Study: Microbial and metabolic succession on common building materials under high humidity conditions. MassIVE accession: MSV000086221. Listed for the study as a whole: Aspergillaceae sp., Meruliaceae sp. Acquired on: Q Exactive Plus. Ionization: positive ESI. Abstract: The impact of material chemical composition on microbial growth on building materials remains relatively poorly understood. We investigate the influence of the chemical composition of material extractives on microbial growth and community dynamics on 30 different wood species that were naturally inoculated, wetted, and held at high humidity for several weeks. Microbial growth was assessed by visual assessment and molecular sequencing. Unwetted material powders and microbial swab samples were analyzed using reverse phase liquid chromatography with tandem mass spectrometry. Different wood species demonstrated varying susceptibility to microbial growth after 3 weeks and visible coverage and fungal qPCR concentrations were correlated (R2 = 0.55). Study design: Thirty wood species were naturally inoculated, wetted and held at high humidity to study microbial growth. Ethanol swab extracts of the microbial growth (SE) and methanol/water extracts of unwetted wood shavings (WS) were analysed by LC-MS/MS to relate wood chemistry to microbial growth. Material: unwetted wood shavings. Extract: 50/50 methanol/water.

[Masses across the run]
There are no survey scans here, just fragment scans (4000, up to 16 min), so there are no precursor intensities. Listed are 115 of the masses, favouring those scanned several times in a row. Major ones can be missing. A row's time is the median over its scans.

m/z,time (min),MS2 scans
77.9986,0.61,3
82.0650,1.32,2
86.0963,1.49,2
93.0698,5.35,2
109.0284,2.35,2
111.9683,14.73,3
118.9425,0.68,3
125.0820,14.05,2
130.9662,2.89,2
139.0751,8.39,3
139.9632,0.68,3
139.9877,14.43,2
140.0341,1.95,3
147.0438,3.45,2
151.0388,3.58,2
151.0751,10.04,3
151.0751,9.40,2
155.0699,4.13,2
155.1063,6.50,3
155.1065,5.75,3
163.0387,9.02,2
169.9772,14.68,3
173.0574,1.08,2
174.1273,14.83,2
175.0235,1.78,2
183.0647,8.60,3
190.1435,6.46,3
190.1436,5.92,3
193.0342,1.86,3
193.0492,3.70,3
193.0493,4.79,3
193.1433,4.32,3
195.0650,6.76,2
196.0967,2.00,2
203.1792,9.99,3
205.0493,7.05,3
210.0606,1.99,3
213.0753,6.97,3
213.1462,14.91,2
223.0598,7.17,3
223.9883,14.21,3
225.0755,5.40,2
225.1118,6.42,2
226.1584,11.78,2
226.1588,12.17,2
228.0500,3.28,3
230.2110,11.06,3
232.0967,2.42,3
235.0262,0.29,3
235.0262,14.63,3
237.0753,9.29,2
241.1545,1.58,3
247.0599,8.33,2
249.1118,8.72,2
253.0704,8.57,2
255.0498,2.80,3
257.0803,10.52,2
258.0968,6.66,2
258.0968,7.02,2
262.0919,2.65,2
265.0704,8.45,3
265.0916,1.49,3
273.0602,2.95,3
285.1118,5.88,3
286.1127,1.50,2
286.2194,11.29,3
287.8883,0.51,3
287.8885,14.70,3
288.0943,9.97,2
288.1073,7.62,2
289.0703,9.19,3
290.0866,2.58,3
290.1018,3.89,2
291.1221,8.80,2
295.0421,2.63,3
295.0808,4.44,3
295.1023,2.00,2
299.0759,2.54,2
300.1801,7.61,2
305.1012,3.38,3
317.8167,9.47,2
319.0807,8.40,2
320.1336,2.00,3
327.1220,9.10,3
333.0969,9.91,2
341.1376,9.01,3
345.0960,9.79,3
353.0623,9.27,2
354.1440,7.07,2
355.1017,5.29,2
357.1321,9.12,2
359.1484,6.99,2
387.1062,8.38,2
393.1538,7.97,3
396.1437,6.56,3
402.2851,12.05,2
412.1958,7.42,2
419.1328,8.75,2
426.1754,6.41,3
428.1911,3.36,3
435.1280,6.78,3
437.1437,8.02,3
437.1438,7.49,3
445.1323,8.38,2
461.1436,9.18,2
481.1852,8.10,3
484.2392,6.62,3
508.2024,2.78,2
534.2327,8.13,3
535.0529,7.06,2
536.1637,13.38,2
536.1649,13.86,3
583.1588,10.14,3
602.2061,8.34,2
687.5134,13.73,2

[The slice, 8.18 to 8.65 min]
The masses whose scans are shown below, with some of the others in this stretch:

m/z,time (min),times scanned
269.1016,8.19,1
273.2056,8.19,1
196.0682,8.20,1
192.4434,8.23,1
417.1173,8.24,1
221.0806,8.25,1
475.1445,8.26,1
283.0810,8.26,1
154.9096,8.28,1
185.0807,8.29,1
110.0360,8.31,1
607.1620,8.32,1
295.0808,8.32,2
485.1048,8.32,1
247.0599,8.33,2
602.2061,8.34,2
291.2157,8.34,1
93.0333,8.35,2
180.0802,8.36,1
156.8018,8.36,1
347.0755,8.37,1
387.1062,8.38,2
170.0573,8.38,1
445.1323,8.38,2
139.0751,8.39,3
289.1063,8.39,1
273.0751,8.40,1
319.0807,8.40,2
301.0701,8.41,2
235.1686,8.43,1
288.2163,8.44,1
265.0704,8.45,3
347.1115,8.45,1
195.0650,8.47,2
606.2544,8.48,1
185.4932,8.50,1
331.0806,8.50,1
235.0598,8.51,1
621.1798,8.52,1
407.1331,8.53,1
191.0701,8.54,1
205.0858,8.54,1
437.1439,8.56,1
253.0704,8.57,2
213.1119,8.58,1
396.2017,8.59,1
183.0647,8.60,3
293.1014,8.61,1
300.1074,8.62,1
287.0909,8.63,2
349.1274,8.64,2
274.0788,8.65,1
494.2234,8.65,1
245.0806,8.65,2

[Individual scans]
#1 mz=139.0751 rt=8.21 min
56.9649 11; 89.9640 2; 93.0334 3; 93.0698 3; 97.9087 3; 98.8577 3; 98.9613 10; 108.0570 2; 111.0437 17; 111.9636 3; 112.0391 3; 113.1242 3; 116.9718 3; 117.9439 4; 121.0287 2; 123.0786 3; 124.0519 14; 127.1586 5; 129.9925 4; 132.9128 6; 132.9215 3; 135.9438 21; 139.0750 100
C8H11O2+; most likely C8H10O2 as [M+H]+. No structure assigned.

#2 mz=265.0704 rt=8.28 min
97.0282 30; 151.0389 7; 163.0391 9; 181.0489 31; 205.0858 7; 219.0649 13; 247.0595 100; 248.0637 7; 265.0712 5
Ion formula C13H13O6+; adduct and structure open.
Peak formulas, by exact mass: 97.0282: C5H5O2+ (loss of C8H8O4); 151.0389: C8H7O3+ (loss of C5H6O3); 163.0391: C9H7O3+ (loss of C4H6O3); 181.0489: C9H9O4+ (loss of C4H4O2); 219.0649: C12H11O4+ (loss of CH2O2); 247.0595: C13H11O5+ (loss of H2O); 265.0712: C13H13O6+ precursor

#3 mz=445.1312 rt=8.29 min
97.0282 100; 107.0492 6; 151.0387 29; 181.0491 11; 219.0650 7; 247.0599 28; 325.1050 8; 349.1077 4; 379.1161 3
Best ion formula, uncertain: C19H25O12+.
Peak formulas, by exact mass: 97.0282: C5H5O2+; 107.0492: C7H7O+; 151.0387: C8H7O3+; 181.0491: C9H9O4+; 219.0650: C12H11O4+; 247.0599: C13H11O5+ (loss of C6H14O7)

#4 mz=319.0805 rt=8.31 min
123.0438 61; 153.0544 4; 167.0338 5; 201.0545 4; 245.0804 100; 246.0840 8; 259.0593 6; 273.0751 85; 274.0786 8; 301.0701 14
C16H15O7+; most likely C16H14O7 as [M+H]+. No structure assigned.
Possible structures for C16H14O7 [M+H]+ (probability): 19% COc1cc(O)c2c(c1)OC(c1ccc(O)c(O)c1)C(O)C2=O; 81% something else
Peak formulas, by exact mass: 123.0438: C7H7O2+ (loss of C9H8O5); 167.0338: C8H7O4+ (loss of C8H8O3); 245.0804: C14H13O4+ (loss of C2H2O3); 259.0593: C14H11O5+ (loss of C2H4O2); 273.0751: C15H13O5+ (loss of CH2O2); 301.0701: C16H13O6+ (loss of H2O)

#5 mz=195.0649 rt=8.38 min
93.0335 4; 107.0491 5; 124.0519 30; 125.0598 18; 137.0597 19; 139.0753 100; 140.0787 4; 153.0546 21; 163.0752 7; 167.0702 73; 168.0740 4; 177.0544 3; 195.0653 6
C10H11O4+; most likely C10H10O4 as [M+H]+. No structure assigned.
Peak formulas, by exact mass: 107.0491: C7H7O+ (loss of C3H4O3); 124.0519: C7H8O2+•; 125.0598: C7H9O2+ (loss of C3H2O2); 137.0597: C8H9O2+ (loss of C2H2O2); 139.0753: C8H11O2+ (loss of C2O2); 153.0546: C8H9O3+ (loss of C2H2O); 167.0702: C9H11O3+ (loss of CO); 195.0653: C10H11O4+ precursor

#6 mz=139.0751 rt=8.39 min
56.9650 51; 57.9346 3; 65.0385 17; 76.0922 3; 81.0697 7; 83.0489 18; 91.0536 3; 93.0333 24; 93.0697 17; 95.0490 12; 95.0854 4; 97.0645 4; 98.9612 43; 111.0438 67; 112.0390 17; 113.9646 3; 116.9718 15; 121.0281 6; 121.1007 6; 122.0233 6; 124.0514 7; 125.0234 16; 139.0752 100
C8H11O2+; most likely C8H10O2 as [M+H]+. No structure assigned.
Peak formulas, by exact mass: 65.0385: C5H5+ (loss of C3H6O2); 81.0697: C6H9+ (loss of C2H2O2); 83.0489: C5H7O+ (loss of C3H4O); 91.0536: C7H7+ (loss of CH4O2); 93.0333: C6H5O+ (loss of C2H6O); 93.0697: C7H9+ (loss of CH2O2); 95.0490: C6H7O+ (loss of C2H4O); 95.0854: C7H11+ (loss of CO2); 97.0645: C6H9O+ (loss of C2H2O); 111.0438: C6H7O2+ (loss of C2H4); 124.0514: C7H8O2+•; 139.0752: C8H11O2+ precursor

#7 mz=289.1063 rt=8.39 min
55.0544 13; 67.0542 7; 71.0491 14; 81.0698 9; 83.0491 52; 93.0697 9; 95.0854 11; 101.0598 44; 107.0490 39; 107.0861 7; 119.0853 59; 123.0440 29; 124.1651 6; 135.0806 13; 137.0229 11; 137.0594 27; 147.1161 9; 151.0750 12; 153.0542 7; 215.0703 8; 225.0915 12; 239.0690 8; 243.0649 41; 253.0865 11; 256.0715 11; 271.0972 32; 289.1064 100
C16H17O5+; most likely C16H16O5 as [M+H]+. No structure assigned.
Possible structures for C16H16O5 [M+H]+ (probability): 35% 7,2'-Dihydroxy-4'-methoxyisoflavanol, COc1ccc(C2COc3cc(O)ccc3C2O)c(O)c1; 4% Conferol A, COc1cc(O)ccc1C1COc2cc(O)ccc2C1O; 4% 3'-Deoxyepisappanol, Oc1ccc(CC2(O)COc3cc(O)ccc3C2O)cc1; 57% something else
Peak formulas, by exact mass: 55.0544: C4H7+; 67.0542: C5H7+; 71.0491: C4H7O+; 81.0698: C6H9+; 83.0491: C5H7O+; 93.0697: C7H9+ (loss of C9H8O5); 95.0854: C7H11+ (loss of C9H6O5); 101.0598: C5H9O2+ (loss of C11H8O3); 107.0490: C7H7O+ (loss of C9H10O4); 107.0861: C8H11+ (loss of C8H6O5); 119.0853: C9H11+ (loss of C7H6O5); 123.0440: C7H7O2+ (loss of C9H10O3); 135.0806: C9H11O+ (loss of C7H6O4); 137.0229: C7H5O3+ (loss of C9H12O2); 137.0594: C8H9O2+ (loss of C8H8O3); 151.0750: C9H11O2+ (loss of C7H6O3); 153.0542: C8H9O3+ (loss of C8H8O2); 215.0703: C13H11O3+ (loss of C3H6O2); 225.0915: C15H13O2+ (loss of CH2O2 + H2O); 239.0690: C15H11O3+; 243.0649: C14H11O4+ (loss of C2H6O); 253.0865: C16H13O3+ (loss of 2 H2O); 256.0715: C15H12O4+•; 271.0972: C16H15O4+ (loss of H2O); 289.1064: C16H17O5+ precursor

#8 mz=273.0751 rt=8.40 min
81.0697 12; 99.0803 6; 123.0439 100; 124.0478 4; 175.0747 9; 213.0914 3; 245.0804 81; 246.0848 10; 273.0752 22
Best ion formula, uncertain: C15H13O5+.
Peak formulas, by exact mass: 123.0439: C7H7O2+ (loss of C8H6O3); 175.0747: C11H11O2+ (loss of C4H2O3); 245.0804: C14H13O4+ (loss of CO); 273.0752: C15H13O5+ precursor

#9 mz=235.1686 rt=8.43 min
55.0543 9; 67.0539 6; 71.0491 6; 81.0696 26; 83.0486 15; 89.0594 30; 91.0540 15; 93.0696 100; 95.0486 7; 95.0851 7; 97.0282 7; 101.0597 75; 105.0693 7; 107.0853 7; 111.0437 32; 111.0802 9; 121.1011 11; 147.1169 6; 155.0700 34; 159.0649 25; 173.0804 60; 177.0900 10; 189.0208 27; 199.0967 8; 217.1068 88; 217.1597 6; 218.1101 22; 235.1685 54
Ion formula C15H23O2+; adduct and structure open.
Peak formulas, by exact mass: 55.0543: C4H7+ (loss of C11H16O2); 67.0539: C5H7+ (loss of C10H16O2); 71.0491: C4H7O+ (loss of C11H16O); 81.0696: C6H9+ (loss of C9H14O2); 83.0486: C5H7O+ (loss of C10H16O); 91.0540: C7H7+ (loss of C8H16O2); 93.0696: C7H9+ (loss of C8H14O2); 95.0486: C6H7O+ (loss of C9H16O); 95.0851: C7H11+ (loss of C8H12O2); 97.0282: C5H5O2+ (loss of C10H18); 101.0597: C5H9O2+ (loss of C10H14); 105.0693: C8H9+ (loss of C7H14O2); 107.0853: C8H11+ (loss of C7H12O2); 111.0437: C6H7O2+ (loss of C9H16); 111.0802: C7H11O+ (loss of C8H12O); 121.1011: C9H13+ (loss of C6H10O2); 147.1169: C11H15+ (loss of C4H8O2); 177.0900: C11H13O2+ (loss of C4H10); 235.1685: C15H23O2+ precursor

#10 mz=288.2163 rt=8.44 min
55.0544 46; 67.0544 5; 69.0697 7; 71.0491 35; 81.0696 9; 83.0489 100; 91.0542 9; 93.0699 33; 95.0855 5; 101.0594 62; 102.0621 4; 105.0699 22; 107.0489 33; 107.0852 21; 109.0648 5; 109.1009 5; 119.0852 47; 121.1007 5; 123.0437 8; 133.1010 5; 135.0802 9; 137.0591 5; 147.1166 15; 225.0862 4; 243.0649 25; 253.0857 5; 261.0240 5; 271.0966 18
C15H30NO4+; most likely C15H26O4 as [M+NH4]+. No structure assigned.
Peak formulas, by exact mass: 55.0544: C4H7+; 67.0544: C5H7+; 69.0697: C5H9+; 71.0491: C4H7O+; 81.0696: C6H9+; 83.0489: C5H7O+; 91.0542: C7H7+; 93.0699: C7H9+; 95.0855: C7H11+ (loss of C8H19NO4); 101.0594: C5H9O2+ (loss of C10H21NO2); 105.0699: C8H9+; 107.0489: C7H7O+; 107.0852: C8H11+; 109.0648: C7H9O+; 109.1009: C8H13+ (loss of C7H17NO4); 119.0852: C9H11+; 121.1007: C9H13+; 123.0437: C7H7O2+; 133.1010: C10H13+; 135.0802: C9H11O+; 137.0591: C8H9O2+; 147.1166: C11H15+

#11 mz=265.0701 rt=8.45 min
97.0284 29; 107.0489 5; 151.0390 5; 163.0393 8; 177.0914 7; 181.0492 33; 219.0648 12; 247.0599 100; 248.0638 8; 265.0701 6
Ion formula C13H13O6+; adduct and structure open.
Peak formulas, by exact mass: 97.0284: C5H5O2+ (loss of C8H8O4); 107.0489: C7H7O+ (loss of C6H6O5); 151.0390: C8H7O3+ (loss of C5H6O3); 163.0393: C9H7O3+ (loss of C4H6O3); 177.0914: C11H13O2+ (loss of C2O4); 181.0492: C9H9O4+ (loss of C4H4O2); 219.0648: C12H11O4+ (loss of CH2O2); 247.0599: C13H11O5+ (loss of H2O); 265.0701: C13H13O6+ precursor

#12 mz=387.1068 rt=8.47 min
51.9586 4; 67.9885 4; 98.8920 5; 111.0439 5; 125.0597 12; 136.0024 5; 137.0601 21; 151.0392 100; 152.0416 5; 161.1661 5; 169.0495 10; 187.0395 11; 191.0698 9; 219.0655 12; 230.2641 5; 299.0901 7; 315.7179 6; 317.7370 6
C20H19O8+; most likely C20H18O8 as [M+H]+. No structure assigned.
Possible structures for C20H18O8 [M+H]+ (probability): 21% COc1cc(C(=O)OCC#CCOC(=O)c2ccc(O)c(OC)c2)ccc1O; 4% 3,4-bis(4-hydroxy-3-methoxybenzoyl)oxolan-2-one, COc1cc(C(=O)C2COC(=O)C2C(=O)c2ccc(O)c(OC)c2)ccc1O; 75% something else
Peak formulas, by exact mass: 111.0439: C6H7O2+; 125.0597: C7H9O2+; 137.0601: C8H9O2+; 151.0392: C8H7O3+; 169.0495: C8H9O4+; 187.0395: C11H7O3+; 191.0698: C11H11O3+ (loss of C9H8O5); 219.0655: C12H11O4+ (loss of C8H8O4); 299.0901: C17H15O5+ (loss of C3H4O3)

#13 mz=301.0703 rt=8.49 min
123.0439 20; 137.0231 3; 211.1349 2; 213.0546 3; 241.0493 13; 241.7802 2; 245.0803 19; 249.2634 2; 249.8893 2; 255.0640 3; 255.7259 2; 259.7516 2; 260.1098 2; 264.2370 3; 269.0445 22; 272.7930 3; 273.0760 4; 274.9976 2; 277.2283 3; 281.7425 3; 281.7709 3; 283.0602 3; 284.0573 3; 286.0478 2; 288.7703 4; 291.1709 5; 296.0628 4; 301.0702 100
Ion formula C16H13O6+; adduct and structure open.
Peak formulas, by exact mass: 123.0439: C7H7O2+ (loss of C9H6O4); 137.0231: C7H5O3+ (loss of C9H8O3); 213.0546: C13H9O3+ (loss of C3H4O3); 241.0493: C14H9O4+ (loss of C2H4O2); 245.0803: C14H13O4+ (loss of C2O2); 255.0640: C15H11O4+ (loss of CH2O2); 269.0445: C15H9O5+ (loss of CH4O); 273.0760: C15H13O5+ (loss of CO); 283.0602: C16H11O5+ (loss of H2O); 286.0478: C15H10O6+•; 301.0702: C16H13O6+ precursor

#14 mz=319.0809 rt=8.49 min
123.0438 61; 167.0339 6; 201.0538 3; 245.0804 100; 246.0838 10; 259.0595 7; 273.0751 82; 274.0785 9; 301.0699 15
C16H15O7+; most likely C16H14O7 as [M+H]+. No structure assigned.
Possible structures for C16H14O7 [M+H]+ (probability): 19% COc1cc(O)c2c(c1)OC(c1ccc(O)c(O)c1)C(O)C2=O; 81% something else
Peak formulas, by exact mass: 123.0438: C7H7O2+ (loss of C9H8O5); 167.0339: C8H7O4+ (loss of C8H8O3); 245.0804: C14H13O4+ (loss of C2H2O3); 259.0595: C14H11O5+ (loss of C2H4O2); 273.0751: C15H13O5+ (loss of CH2O2); 301.0699: C16H13O6+ (loss of H2O)

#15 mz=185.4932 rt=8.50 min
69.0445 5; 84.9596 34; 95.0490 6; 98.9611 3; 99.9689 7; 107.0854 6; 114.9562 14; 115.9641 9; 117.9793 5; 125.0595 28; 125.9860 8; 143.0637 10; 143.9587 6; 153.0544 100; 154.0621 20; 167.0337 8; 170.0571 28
No confident match or formula.

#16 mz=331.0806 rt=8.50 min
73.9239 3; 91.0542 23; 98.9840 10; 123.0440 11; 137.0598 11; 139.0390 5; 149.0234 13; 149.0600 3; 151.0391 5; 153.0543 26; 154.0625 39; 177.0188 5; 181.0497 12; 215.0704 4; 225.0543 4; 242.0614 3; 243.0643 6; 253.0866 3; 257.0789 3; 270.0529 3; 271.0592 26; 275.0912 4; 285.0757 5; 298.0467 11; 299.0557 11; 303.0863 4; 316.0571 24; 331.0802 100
Ion formula C17H15O7+; adduct and structure open.
Peak formulas, by exact mass: 91.0542: C7H7+; 123.0440: C7H7O2+; 137.0598: C8H9O2+ (loss of C9H6O5); 139.0390: C7H7O3+ (loss of C10H8O4); 149.0234: C8H5O3+ (loss of C9H10O4); 149.0600: C9H9O2+ (loss of C8H6O5); 151.0391: C8H7O3+ (loss of C9H8O4); 153.0543: C8H9O3+ (loss of C9H6O4); 154.0625: C8H10O3+•; 177.0188: C9H5O4+ (loss of C8H10O3); 181.0497: C9H9O4+ (loss of C8H6O3); 215.0704: C13H11O3+ (loss of C4H4O4); 225.0543: C14H9O3+ (loss of C3H6O4); 243.0643: C14H11O4+ (loss of C3H4O3); 253.0866: C16H13O3+ (loss of CH2O4); 271.0592: C15H11O5+ (loss of C2H4O2); 275.0912: C15H15O5+ (loss of C2O2); 285.0757: C16H13O5+ (loss of CH2O2); 298.0467: C16H10O6+•; 299.0557: C16H11O6+ (loss of CH4O); 303.0863: C16H15O6+ (loss of CO); 316.0571: C16H12O7+•; 331.0802: C17H15O7+ precursor

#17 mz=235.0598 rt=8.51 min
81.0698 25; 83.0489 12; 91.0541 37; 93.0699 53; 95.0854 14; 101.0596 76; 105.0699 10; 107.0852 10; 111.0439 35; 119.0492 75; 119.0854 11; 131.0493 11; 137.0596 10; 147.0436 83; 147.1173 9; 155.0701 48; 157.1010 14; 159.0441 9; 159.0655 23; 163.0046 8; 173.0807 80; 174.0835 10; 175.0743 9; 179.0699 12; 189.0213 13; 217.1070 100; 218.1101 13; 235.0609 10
Best ion formula, uncertain: C12H11O5+.

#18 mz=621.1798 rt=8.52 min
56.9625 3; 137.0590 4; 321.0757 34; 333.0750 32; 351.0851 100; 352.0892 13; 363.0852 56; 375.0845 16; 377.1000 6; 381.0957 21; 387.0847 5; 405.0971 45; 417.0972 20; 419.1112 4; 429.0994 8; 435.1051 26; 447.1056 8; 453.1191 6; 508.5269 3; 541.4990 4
C29H33O15+; most likely C29H32O15 as [M+H]+. No structure assigned. Class: Flavonoids.
Peak formulas, by exact mass: 321.0757: C19H13O5+; 333.0750: C20H13O5+; 351.0851: C20H15O6+; 363.0852: C21H15O6+; 377.1000: C22H17O6+; 381.0957: C21H17O7+; 453.1191: C24H21O9+ (loss of C5H12O6)

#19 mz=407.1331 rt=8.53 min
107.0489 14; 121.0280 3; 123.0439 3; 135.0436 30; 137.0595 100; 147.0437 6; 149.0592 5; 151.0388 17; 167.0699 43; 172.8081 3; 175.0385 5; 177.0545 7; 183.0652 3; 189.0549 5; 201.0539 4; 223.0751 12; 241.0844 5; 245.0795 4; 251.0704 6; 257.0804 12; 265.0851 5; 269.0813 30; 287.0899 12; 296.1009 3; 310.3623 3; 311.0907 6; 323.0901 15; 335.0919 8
C20H23O9+; most likely C20H22O9 as [M+H]+. No structure assigned.
Peak formulas, by exact mass: 107.0489: C7H7O+; 135.0436: C8H7O2+; 137.0595: C8H9O2+; 147.0437: C9H7O2+; 149.0592: C9H9O2+; 151.0388: C8H7O3+; 167.0699: C9H11O3+; 175.0385: C10H7O3+; 177.0545: C10H9O3+; 189.0549: C11H9O3+; 223.0751: C15H11O2+ (loss of C5H12O7); 241.0844: C15H13O3+ (loss of C5H10O6); 257.0804: C15H13O4+ (loss of C5H10O5); 265.0851: C17H13O3+; 269.0813: C16H13O4+ (loss of C4H10O5); 287.0899: C16H15O5+ (loss of C4H8O4); 311.0907: C18H15O5+; 323.0901: C19H15O5+; 335.0919: C20H15O5+

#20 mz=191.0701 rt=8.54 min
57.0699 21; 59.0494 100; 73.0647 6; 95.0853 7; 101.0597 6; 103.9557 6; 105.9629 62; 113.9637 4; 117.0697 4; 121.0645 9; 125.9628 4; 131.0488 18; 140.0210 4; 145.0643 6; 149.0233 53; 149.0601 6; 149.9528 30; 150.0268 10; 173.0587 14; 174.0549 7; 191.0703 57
Ion formula C11H11O3+; adduct and structure open.
Peak formulas, by exact mass: 59.0494: C3H7O+ (loss of C8H4O2); 117.0697: C9H9+ (loss of C2H2O3); 121.0645: C8H9O+ (loss of C3H2O2); 131.0488: C9H7O+ (loss of C2H4O2); 145.0643: C10H9O+ (loss of CH2O2); 149.0233: C8H5O3+ (loss of C3H6); 149.0601: C9H9O2+ (loss of C2H2O); 173.0587: C11H9O2+ (loss of H2O); 191.0703: C11H11O3+ precursor

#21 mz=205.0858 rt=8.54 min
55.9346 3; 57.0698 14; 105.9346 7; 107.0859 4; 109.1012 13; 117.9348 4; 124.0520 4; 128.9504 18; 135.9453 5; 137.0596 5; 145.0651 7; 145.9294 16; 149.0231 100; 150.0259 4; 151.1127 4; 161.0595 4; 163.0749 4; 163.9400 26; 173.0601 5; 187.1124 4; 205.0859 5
Ion formula C12H13O3+; adduct and structure open.
Peak formulas, by exact mass: 57.0698: C4H9+ (loss of C8H4O3); 137.0596: C8H9O2+ (loss of C4H4O); 145.0651: C10H9O+ (loss of C2H4O2); 149.0231: C8H5O3+ (loss of C4H8); 161.0595: C10H9O2+ (loss of C2H4O); 173.0601: C11H9O2+ (loss of CH4O); 205.0859: C12H13O3+ precursor

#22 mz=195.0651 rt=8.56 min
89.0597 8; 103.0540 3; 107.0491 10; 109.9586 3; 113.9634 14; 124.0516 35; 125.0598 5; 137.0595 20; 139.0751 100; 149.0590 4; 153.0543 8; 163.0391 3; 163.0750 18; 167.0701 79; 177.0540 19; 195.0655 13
C10H11O4+; most likely C10H10O4 as [M+H]+. No structure assigned.
Peak formulas, by exact mass: 107.0491: C7H7O+ (loss of C3H4O3); 124.0516: C7H8O2+•; 125.0598: C7H9O2+ (loss of C3H2O2); 137.0595: C8H9O2+ (loss of C2H2O2); 139.0751: C8H11O2+ (loss of C2O2); 153.0543: C8H9O3+ (loss of C2H2O); 167.0701: C9H11O3+ (loss of CO); 177.0540: C10H9O3+ (loss of H2O); 195.0655: C10H11O4+ precursor

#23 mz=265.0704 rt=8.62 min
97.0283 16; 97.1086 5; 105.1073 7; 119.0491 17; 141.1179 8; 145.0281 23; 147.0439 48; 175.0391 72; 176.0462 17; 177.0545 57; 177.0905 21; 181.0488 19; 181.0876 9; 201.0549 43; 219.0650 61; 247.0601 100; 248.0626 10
C13H13O6+; most likely C13H12O6 as [M+H]+. No structure assigned.
Possible structures for C13H12O6 [M+H]+ (probability): 10% COc1cc(C=CC(=O)C=C(O)C(=O)O)ccc1O; 5% CC(O)(C1=CC(=O)OC1O)c1ccc2c(c1)OCO2; 5% CC(O)(C(=O)O)C(=O)C=Cc1ccc2c(c1)OCO2 (in silico); 80% something else
Peak formulas, by exact mass: 97.0283: C5H5O2+ (loss of C8H8O4); 119.0491: C8H7O+ (loss of C5H6O5); 145.0281: C9H5O2+ (loss of C4H8O4); 147.0439: C9H7O2+ (loss of C4H6O4); 175.0391: C10H7O3+ (loss of C3H6O3); 176.0462: C10H8O3+•; 177.0545: C10H9O3+ (loss of C3H4O3); 177.0905: C11H13O2+ (loss of C2O4); 181.0488: C9H9O4+ (loss of C4H4O2); 201.0549: C12H9O3+ (loss of CH2O2 + H2O); 219.0650: C12H11O4+ (loss of CH2O2); 247.0601: C13H11O5+ (loss of H2O)

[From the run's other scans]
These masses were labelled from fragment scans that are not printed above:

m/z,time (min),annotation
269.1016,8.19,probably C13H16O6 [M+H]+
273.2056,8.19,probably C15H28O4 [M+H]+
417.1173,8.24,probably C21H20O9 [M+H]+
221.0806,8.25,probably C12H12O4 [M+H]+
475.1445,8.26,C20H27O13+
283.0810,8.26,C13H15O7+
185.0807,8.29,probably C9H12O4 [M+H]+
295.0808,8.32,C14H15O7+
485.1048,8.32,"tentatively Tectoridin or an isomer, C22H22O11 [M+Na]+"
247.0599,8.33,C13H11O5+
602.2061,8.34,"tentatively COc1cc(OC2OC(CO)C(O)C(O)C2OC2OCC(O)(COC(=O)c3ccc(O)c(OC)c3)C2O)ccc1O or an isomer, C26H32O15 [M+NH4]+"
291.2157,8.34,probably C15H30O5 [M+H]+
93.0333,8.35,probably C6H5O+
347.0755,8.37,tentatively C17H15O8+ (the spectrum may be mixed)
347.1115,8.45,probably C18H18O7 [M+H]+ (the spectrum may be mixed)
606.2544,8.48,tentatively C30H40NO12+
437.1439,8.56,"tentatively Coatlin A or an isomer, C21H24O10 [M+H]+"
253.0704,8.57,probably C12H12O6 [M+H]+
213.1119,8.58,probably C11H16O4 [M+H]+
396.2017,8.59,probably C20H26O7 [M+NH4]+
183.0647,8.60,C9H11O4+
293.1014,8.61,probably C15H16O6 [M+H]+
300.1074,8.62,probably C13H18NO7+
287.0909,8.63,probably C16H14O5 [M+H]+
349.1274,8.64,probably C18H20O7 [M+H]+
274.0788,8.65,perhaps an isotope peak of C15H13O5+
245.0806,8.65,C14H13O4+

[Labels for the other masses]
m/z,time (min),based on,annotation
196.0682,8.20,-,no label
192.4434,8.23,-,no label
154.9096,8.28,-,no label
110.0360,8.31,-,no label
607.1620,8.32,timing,probably [M+Na]+ of the molecule that gives 602.2061 (C26H32O15)
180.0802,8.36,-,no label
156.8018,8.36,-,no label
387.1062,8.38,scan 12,probably C20H18O8 [M+H]+
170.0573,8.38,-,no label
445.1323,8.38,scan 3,tentatively C19H25O12+
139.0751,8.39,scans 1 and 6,probably C8H10O2 [M+H]+
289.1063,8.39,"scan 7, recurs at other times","probably C16H16O5 [M+H]+ (perhaps background, or a peak's tail)"
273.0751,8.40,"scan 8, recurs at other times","tentatively C15H13O5+ (perhaps background, or a peak's tail)"
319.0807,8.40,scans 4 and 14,probably C16H14O7 [M+H]+
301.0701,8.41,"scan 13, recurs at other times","C16H13O6+ (perhaps background, or a peak's tail)"
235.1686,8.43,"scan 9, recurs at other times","C15H23O2+ (perhaps background, or a peak's tail)"
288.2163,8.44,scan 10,probably C15H26O4 [M+NH4]+
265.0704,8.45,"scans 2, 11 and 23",probably C13H12O6 [M+H]+
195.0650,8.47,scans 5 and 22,probably C10H10O4 [M+H]+
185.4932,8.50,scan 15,no label
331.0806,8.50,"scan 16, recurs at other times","C17H15O7+ (perhaps background, or a peak's tail)"
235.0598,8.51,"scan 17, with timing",probably [M+H-H2O]+ of the molecule that gives 253.0704 (C12H12O6)
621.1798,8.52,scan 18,probably C29H32O15 [M+H]+
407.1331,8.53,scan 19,probably C20H22O9 [M+H]+
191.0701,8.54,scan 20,C11H11O3+
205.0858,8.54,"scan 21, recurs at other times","C12H13O3+ (perhaps background, or a peak's tail)"
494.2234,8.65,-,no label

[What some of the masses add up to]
- At 8.34 min, 2 masses probably come from one molecule, tentatively COc1cc(OC2OC(CO)C(O)C(O)C2OC2OCC(O)(COC(=O)c3ccc(O)c(OC)c3)C2O)ccc1O or an isomer (C26H32O15): 602.2061 [M+NH4]+ and 607.1620 [M+Na]+.
- At 8.57 min, 2 masses probably come from one molecule, C12H12O6: 253.0704 [M+H]+ and 235.0598 [M+H-H2O]+.